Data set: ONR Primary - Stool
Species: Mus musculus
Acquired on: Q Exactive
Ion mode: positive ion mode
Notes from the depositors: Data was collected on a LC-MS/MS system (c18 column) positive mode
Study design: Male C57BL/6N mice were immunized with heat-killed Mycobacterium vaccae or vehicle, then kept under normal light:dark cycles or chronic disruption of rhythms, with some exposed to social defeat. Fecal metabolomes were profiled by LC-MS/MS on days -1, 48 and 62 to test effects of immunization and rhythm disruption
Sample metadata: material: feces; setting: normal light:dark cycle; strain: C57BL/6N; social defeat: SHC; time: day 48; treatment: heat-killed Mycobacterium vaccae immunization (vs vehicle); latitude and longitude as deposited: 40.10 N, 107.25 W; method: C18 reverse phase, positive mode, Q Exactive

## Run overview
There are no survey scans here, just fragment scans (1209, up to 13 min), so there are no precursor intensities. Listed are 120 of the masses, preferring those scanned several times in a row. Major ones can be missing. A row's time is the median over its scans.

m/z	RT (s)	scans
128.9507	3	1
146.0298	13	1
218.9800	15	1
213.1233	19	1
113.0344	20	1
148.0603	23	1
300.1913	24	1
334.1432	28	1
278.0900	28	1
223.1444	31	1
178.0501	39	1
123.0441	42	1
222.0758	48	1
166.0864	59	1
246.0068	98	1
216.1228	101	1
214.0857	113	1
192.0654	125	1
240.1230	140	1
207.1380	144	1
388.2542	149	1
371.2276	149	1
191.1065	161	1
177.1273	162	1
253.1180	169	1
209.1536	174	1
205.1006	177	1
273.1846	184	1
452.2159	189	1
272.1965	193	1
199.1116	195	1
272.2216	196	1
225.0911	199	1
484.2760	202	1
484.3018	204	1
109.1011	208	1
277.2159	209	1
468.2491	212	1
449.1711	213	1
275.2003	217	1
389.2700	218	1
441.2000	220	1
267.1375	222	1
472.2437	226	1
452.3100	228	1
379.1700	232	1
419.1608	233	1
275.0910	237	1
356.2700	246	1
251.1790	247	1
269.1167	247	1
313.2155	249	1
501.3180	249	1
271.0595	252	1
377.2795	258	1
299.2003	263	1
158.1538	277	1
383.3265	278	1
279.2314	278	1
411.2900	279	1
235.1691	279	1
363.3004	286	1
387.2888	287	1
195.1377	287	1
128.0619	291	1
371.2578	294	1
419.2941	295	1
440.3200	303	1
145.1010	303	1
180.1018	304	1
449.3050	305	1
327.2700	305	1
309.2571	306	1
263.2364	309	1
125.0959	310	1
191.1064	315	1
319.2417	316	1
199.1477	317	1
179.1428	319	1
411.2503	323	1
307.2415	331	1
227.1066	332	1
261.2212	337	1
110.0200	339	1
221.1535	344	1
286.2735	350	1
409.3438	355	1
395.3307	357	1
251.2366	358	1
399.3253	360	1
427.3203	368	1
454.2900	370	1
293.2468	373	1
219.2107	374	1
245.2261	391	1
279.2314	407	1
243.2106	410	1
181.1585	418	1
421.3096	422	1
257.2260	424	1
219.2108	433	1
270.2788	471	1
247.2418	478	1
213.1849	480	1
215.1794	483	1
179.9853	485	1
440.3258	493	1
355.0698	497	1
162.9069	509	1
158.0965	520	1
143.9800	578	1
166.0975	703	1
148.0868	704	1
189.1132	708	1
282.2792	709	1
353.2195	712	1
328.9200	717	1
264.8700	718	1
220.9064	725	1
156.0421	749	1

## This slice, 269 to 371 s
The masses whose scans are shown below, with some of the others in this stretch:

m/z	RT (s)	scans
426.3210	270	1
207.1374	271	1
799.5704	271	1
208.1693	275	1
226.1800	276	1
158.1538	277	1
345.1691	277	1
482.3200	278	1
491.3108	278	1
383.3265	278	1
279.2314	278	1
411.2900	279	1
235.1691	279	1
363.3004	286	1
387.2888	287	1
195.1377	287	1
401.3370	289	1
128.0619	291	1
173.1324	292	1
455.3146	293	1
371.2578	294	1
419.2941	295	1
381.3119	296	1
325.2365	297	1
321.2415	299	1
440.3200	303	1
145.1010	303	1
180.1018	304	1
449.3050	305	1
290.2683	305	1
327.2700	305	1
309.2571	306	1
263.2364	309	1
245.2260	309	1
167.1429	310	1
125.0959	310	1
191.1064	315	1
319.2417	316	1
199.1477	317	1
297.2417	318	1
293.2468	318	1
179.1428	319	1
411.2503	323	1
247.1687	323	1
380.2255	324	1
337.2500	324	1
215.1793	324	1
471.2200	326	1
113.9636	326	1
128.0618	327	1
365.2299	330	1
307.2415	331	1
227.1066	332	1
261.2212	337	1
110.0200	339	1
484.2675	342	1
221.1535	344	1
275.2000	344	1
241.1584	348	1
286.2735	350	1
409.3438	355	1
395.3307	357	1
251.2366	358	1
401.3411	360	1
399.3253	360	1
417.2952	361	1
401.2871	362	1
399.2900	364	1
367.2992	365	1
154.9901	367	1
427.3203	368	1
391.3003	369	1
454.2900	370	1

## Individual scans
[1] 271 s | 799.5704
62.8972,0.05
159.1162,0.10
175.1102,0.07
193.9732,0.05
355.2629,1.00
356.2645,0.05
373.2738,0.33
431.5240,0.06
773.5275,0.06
Composition C48H79O9+; not identified further. This ion alone may not settle the call.

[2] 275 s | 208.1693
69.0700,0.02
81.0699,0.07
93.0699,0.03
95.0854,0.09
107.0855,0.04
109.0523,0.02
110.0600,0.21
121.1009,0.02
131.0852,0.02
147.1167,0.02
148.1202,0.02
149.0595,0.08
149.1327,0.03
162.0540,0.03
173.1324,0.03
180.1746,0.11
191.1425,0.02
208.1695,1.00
Assigned ions: 180.1746 C12H22N+, 110.0600 C6H8NO+, 95.0854 C7H11+. Composition C13H22NO+; not identified further.

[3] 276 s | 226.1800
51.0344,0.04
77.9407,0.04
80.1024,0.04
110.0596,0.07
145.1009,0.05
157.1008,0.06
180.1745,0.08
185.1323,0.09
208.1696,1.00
Fragment formulas: 208.1696 C13H22NO+, 180.1745 C12H22N+, 145.1009 C11H13+, 110.0596 C6H8NO+. C13H24NO2+; most likely C13H23NO2 as [M+H]+. No structure assigned.

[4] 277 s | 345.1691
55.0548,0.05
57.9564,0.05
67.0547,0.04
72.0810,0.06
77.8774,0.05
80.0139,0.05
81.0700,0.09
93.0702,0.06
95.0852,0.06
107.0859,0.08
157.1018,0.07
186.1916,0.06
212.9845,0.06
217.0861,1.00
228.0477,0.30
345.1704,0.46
Composition C20H25O5+; not identified further.

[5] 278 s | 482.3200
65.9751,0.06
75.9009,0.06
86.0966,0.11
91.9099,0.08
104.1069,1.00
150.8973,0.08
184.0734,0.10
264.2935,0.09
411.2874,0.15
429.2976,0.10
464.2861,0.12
Low-mass fragments fit 104.1069 C5H14NO+, 86.0966 C5H12N+. Often a marker: 104.1069 (choline); isomers are possible.

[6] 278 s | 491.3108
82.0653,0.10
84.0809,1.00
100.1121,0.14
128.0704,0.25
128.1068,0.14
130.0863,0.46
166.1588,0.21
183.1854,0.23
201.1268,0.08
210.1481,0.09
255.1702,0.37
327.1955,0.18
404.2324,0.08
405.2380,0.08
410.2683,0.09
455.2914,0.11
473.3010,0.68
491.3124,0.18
Assigned ions: 473.3010 C27H41N2O5+, 255.1702 C13H23N2O3+, 183.1854 C11H23N2+, 130.0863 C6H12NO2+, 128.0704 C6H10NO2+, 84.0809 C5H10N+. Ion formula probably C27H43N2O6+.

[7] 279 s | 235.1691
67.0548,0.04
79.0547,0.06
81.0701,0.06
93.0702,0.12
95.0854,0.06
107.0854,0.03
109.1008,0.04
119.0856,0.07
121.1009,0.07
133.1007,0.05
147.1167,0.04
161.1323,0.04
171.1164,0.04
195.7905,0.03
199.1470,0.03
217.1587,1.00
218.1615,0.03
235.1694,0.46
Mass differences fit H2O to 217.1587. Peaks explained: 217.1587 C15H21O+, 121.1009 C9H13+, 119.0856 C9H11+, 95.0854 C7H11+, 93.0702 C7H9+, 81.0701 C6H9+. [M+H]+ of C15H22O2; a weak lead is Valerenic acid, CC(=CC1CCC(C)C2CCC(C)=C12)C(=O)O or something close to it.
Structure candidates for C15H22O2 [M+H]+, most likely first:
Valerenic acid, CC(=CC1CCC(C)C2CCC(C)=C12)C(=O)O (0.42)
none of these (0.58)

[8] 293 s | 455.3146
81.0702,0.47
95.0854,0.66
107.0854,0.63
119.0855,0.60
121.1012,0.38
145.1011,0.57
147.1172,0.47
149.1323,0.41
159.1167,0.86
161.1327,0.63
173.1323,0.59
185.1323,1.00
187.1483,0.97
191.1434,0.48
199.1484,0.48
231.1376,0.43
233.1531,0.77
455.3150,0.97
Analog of Platanic acid (CC(=O)C1CCC2(C(=O)O)CCC3(C)C(CCC4C5(C)CCC(O)C(C)(C)C5CCC43C)C12); mass difference -4.0313, -H4. That gives C29H42O4 ([M+H]+). Reads as four fewer hydrogens (two more double bonds or rings). The link is tentative.

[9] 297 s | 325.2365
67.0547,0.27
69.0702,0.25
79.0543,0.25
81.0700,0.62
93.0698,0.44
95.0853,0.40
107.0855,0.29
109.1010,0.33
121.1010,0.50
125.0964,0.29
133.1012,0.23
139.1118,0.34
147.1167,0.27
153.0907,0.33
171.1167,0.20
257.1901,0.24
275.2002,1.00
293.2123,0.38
Fragment formulas: 275.2002 C18H27O2+, 121.1010 C9H13+, 93.0698 C7H9+, 81.0700 C6H9+. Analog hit: FA 18:2;O3 | [M+H-H2O]+ | delta +14.0157 | +CH2. Ion formula C19H33O4+. Probably one more CH2 (methylated form or homolog); the site is not known. The formula is firmer than the structure.

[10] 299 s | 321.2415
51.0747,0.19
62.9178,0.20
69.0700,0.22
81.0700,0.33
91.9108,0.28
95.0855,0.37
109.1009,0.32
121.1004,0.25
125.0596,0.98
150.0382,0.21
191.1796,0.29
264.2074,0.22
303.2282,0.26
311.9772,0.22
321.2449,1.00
Fragment formulas: 125.0596 C7H9O2+, 109.1009 C8H13+, 95.0855 C7H11+, 81.0700 C6H9+. Composition C20H33O3+; not identified further.
Structure candidates for C20H32O3 [M+H]+, most likely first:
cladiellisin, C=C1CC2OC(C3C(C(C)C)CCC(=C)C23)C(C)(O)CCC1O (0.08)
CC1=CCC(C(C)C)C2C1C1CC3(C)OC(C)(CCC3O)C2O1 (0.05)
CC1=CCC(C(C)C)C2C1C1OC2C2(C)CCC(O)C(C)C1O2 (0.04)
none of these (0.83)

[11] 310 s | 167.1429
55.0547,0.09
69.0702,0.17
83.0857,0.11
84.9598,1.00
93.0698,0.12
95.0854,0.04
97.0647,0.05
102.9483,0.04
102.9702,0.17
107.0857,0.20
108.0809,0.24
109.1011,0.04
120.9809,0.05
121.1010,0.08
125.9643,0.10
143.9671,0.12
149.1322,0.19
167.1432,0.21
Mass differences fit H2O to 149.1322. Assigned ions: 149.1322 C11H17+, 107.0857 C8H11+, 93.0698 C7H9+, 83.0857 C6H11+, 69.0702 C5H9+, 55.0547 C4H7+. Composition C11H19O+; not identified further. Much of the strong signal is not assigned to this ion.

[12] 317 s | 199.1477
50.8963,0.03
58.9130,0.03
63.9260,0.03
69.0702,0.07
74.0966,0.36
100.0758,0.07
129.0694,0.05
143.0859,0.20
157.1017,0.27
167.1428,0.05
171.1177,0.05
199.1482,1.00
Mass differences fit C2H4 to 171.1177, C3H6 to 157.1017, C4H8 to 143.0859. Fragment formulas: 157.1017 C12H13+, 143.0859 C11H11+. Composition C15H19+; not identified further. Possibly formed in the source.

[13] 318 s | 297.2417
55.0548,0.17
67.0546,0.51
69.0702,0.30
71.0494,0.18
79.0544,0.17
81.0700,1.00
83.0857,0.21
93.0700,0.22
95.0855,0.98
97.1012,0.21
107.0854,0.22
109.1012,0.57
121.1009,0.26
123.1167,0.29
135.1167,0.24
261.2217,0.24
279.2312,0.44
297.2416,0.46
Mass differences fit H2O to 279.2312, 2 H2O to 261.2217. Fragment formulas: 109.1012 C8H13+, 95.0855 C7H11+, 81.0700 C6H9+, 67.0546 C5H7+. Tentatively the lipid FA 18:1;O2 (C18H34O4, [M+H-H2O]+).

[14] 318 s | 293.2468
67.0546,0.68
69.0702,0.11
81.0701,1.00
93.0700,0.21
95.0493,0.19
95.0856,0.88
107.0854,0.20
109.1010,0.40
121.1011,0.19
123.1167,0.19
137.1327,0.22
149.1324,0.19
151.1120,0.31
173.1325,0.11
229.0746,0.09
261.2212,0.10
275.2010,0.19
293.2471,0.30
Assigned product ions: 109.1010 C8H13+, 95.0856 C7H11+, 81.0701 C6H9+, 67.0546 C5H7+. Tentatively the lipid FA 18:3 methyl ester (C19H32O2, [M+H]+).

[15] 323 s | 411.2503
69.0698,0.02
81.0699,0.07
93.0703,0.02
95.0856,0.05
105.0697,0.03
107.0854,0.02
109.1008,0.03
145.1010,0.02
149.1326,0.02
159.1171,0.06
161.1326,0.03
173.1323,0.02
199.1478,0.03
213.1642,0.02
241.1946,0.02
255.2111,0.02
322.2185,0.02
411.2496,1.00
Assigned product ions: 159.1171 C12H15+, 81.0699 C6H9+. Ion formula probably C24H36NaO4+.
Structure candidates for C24H36O4 [M+Na]+, most likely first:
CC(=O)OC1CCC2(C)C(=CCC3C2CCC2(C)C(C(C)C(=O)O)CCC32)C1 (0.10)
CC(=O)OC1CCC2(C)C(CCC3(C)C2CC(O)C2C(=O)C=CC23C)C1(C)C (0.03)
none of these (0.87)

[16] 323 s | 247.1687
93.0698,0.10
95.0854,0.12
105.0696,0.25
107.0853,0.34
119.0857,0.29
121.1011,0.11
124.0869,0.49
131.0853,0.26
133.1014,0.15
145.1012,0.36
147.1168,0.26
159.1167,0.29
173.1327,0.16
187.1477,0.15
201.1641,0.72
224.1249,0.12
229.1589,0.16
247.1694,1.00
Mass differences fit H2O to 229.1589, CH2O2 to 201.1641, C2H4O2 to 187.1477. Composition C16H23O2+; not identified further. A better scan would help confirm this.

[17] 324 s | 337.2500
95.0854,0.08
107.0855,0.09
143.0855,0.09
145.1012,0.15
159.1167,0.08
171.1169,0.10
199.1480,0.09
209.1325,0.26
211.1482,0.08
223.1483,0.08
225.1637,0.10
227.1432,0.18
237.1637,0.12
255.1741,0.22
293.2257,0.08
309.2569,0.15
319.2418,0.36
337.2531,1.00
Low-mass fragments fit 171.1169 C13H15+, 145.1012 C11H13+, 143.0855 C11H11+, 107.0855 C8H11+, 95.0854 C7H11+.

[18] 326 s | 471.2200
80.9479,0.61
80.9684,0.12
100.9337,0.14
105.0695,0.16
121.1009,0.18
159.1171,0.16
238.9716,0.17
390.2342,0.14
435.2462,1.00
Low-mass fragments fit 159.1171 C12H15+, 121.1009 C9H13+, 105.0695 C8H9+.

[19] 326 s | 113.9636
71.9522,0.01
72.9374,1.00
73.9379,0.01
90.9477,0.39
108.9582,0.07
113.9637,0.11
Probably not a sample metabolite as such: iron adduct ion, FeC2H4NO+.

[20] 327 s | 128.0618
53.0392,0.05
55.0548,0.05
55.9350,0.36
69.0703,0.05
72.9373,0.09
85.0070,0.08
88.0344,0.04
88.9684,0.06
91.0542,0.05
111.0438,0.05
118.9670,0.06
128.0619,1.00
Reads as inorganic or metal-containing ion. A better scan would help confirm this.

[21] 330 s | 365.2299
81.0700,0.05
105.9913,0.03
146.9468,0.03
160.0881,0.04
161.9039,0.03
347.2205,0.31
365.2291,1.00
Mass differences fit H2O to 347.2205. Low-mass fragments fit 81.0700 C6H9+. Ranked ion formulas (unconfirmed): C19H34NaO5+, score 0.29.

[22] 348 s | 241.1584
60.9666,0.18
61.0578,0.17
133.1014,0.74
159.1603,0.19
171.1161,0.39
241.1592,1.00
Ion formula probably C17H21O+.

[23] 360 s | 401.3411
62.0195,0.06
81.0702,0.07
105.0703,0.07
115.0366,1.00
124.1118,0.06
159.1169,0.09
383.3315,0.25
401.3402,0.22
Mass differences fit H2O to 383.3315. Ion formula probably C27H45O2+. This spectrum alone may not be enough to confirm it.

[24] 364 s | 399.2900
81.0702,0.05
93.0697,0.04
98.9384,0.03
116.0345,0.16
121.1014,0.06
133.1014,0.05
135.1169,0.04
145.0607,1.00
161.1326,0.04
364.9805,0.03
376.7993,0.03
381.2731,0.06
Low-mass fragments fit 145.0607 C5H9N2O3+, 133.1014 C10H13+, 121.1014 C9H13+, 116.0345 C4H6NO3+.

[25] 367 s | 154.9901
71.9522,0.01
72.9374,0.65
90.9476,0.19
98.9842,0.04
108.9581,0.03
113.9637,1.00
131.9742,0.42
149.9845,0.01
Reads as inorganic or metal-containing ion.

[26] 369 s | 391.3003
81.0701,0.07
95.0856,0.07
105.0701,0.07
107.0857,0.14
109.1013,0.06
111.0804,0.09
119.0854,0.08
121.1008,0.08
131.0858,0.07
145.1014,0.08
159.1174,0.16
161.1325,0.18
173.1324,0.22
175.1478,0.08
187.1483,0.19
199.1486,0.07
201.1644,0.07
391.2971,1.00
Low-mass fragments fit 173.1324 C13H17+, 161.1325 C12H17+, 159.1174 C12H15+, 111.0804 C7H11O+, 107.0857 C8H11+. Ranked ion formulas (unconfirmed): C28H39O+, score 0.38.

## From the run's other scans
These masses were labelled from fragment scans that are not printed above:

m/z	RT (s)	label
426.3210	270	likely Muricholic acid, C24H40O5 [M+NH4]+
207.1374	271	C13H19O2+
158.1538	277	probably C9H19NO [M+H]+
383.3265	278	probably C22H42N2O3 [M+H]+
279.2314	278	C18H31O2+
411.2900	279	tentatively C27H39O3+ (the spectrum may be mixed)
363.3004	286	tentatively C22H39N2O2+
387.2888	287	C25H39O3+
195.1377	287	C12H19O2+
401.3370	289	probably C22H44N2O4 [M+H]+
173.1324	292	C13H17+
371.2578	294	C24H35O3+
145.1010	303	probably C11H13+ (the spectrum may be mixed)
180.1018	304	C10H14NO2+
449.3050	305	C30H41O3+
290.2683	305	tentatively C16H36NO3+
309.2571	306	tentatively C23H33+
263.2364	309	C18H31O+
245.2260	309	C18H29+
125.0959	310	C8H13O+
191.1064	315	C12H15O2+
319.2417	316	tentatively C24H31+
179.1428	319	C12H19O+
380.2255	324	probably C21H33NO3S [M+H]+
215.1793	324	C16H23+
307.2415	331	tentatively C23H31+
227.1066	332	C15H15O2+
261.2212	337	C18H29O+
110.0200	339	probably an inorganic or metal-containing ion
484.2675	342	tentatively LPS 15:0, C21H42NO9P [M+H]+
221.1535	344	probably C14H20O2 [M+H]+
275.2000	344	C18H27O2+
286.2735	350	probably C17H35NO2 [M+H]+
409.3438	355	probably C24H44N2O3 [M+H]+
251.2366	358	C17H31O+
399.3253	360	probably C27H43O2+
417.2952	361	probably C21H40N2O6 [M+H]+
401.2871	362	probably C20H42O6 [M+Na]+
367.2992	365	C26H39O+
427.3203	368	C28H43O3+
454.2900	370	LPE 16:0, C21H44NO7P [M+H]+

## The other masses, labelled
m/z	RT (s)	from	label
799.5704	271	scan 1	probably C48H79O9+
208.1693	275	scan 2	C13H22NO+
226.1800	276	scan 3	probably C13H23NO2 [M+H]+
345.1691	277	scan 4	C20H25O5+
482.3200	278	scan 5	no label
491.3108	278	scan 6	tentatively C27H43N2O6+
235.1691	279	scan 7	tentatively Valerenic acid or an isomer, C15H22O2 [M+H]+
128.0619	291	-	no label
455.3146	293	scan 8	probably C29H42O4 [M+H]+
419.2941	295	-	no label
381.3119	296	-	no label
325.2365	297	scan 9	C19H33O4+
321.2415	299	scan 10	C20H33O3+
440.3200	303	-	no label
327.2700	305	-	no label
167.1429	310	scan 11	probably C11H19O+ (the spectrum may be mixed)
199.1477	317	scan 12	C15H19+
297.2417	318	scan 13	tentatively FA 18:1;O2, C18H34O4 [M+H-H2O]+
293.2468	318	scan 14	tentatively FA 18:3 methyl ester, C19H32O2 [M+H]+
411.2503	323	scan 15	tentatively C24H36NaO4+
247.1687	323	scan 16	probably C16H23O2+
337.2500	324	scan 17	no label
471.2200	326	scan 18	no label
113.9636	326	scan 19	probably an iron adduct ion
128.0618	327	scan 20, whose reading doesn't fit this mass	no label
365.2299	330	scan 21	no label
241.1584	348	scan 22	tentatively C17H21O+
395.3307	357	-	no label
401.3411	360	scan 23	tentatively C27H45O2+
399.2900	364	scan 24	no label
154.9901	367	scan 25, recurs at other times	probably an inorganic or metal-containing ion (perhaps background, or a peak's tail)
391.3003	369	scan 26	no label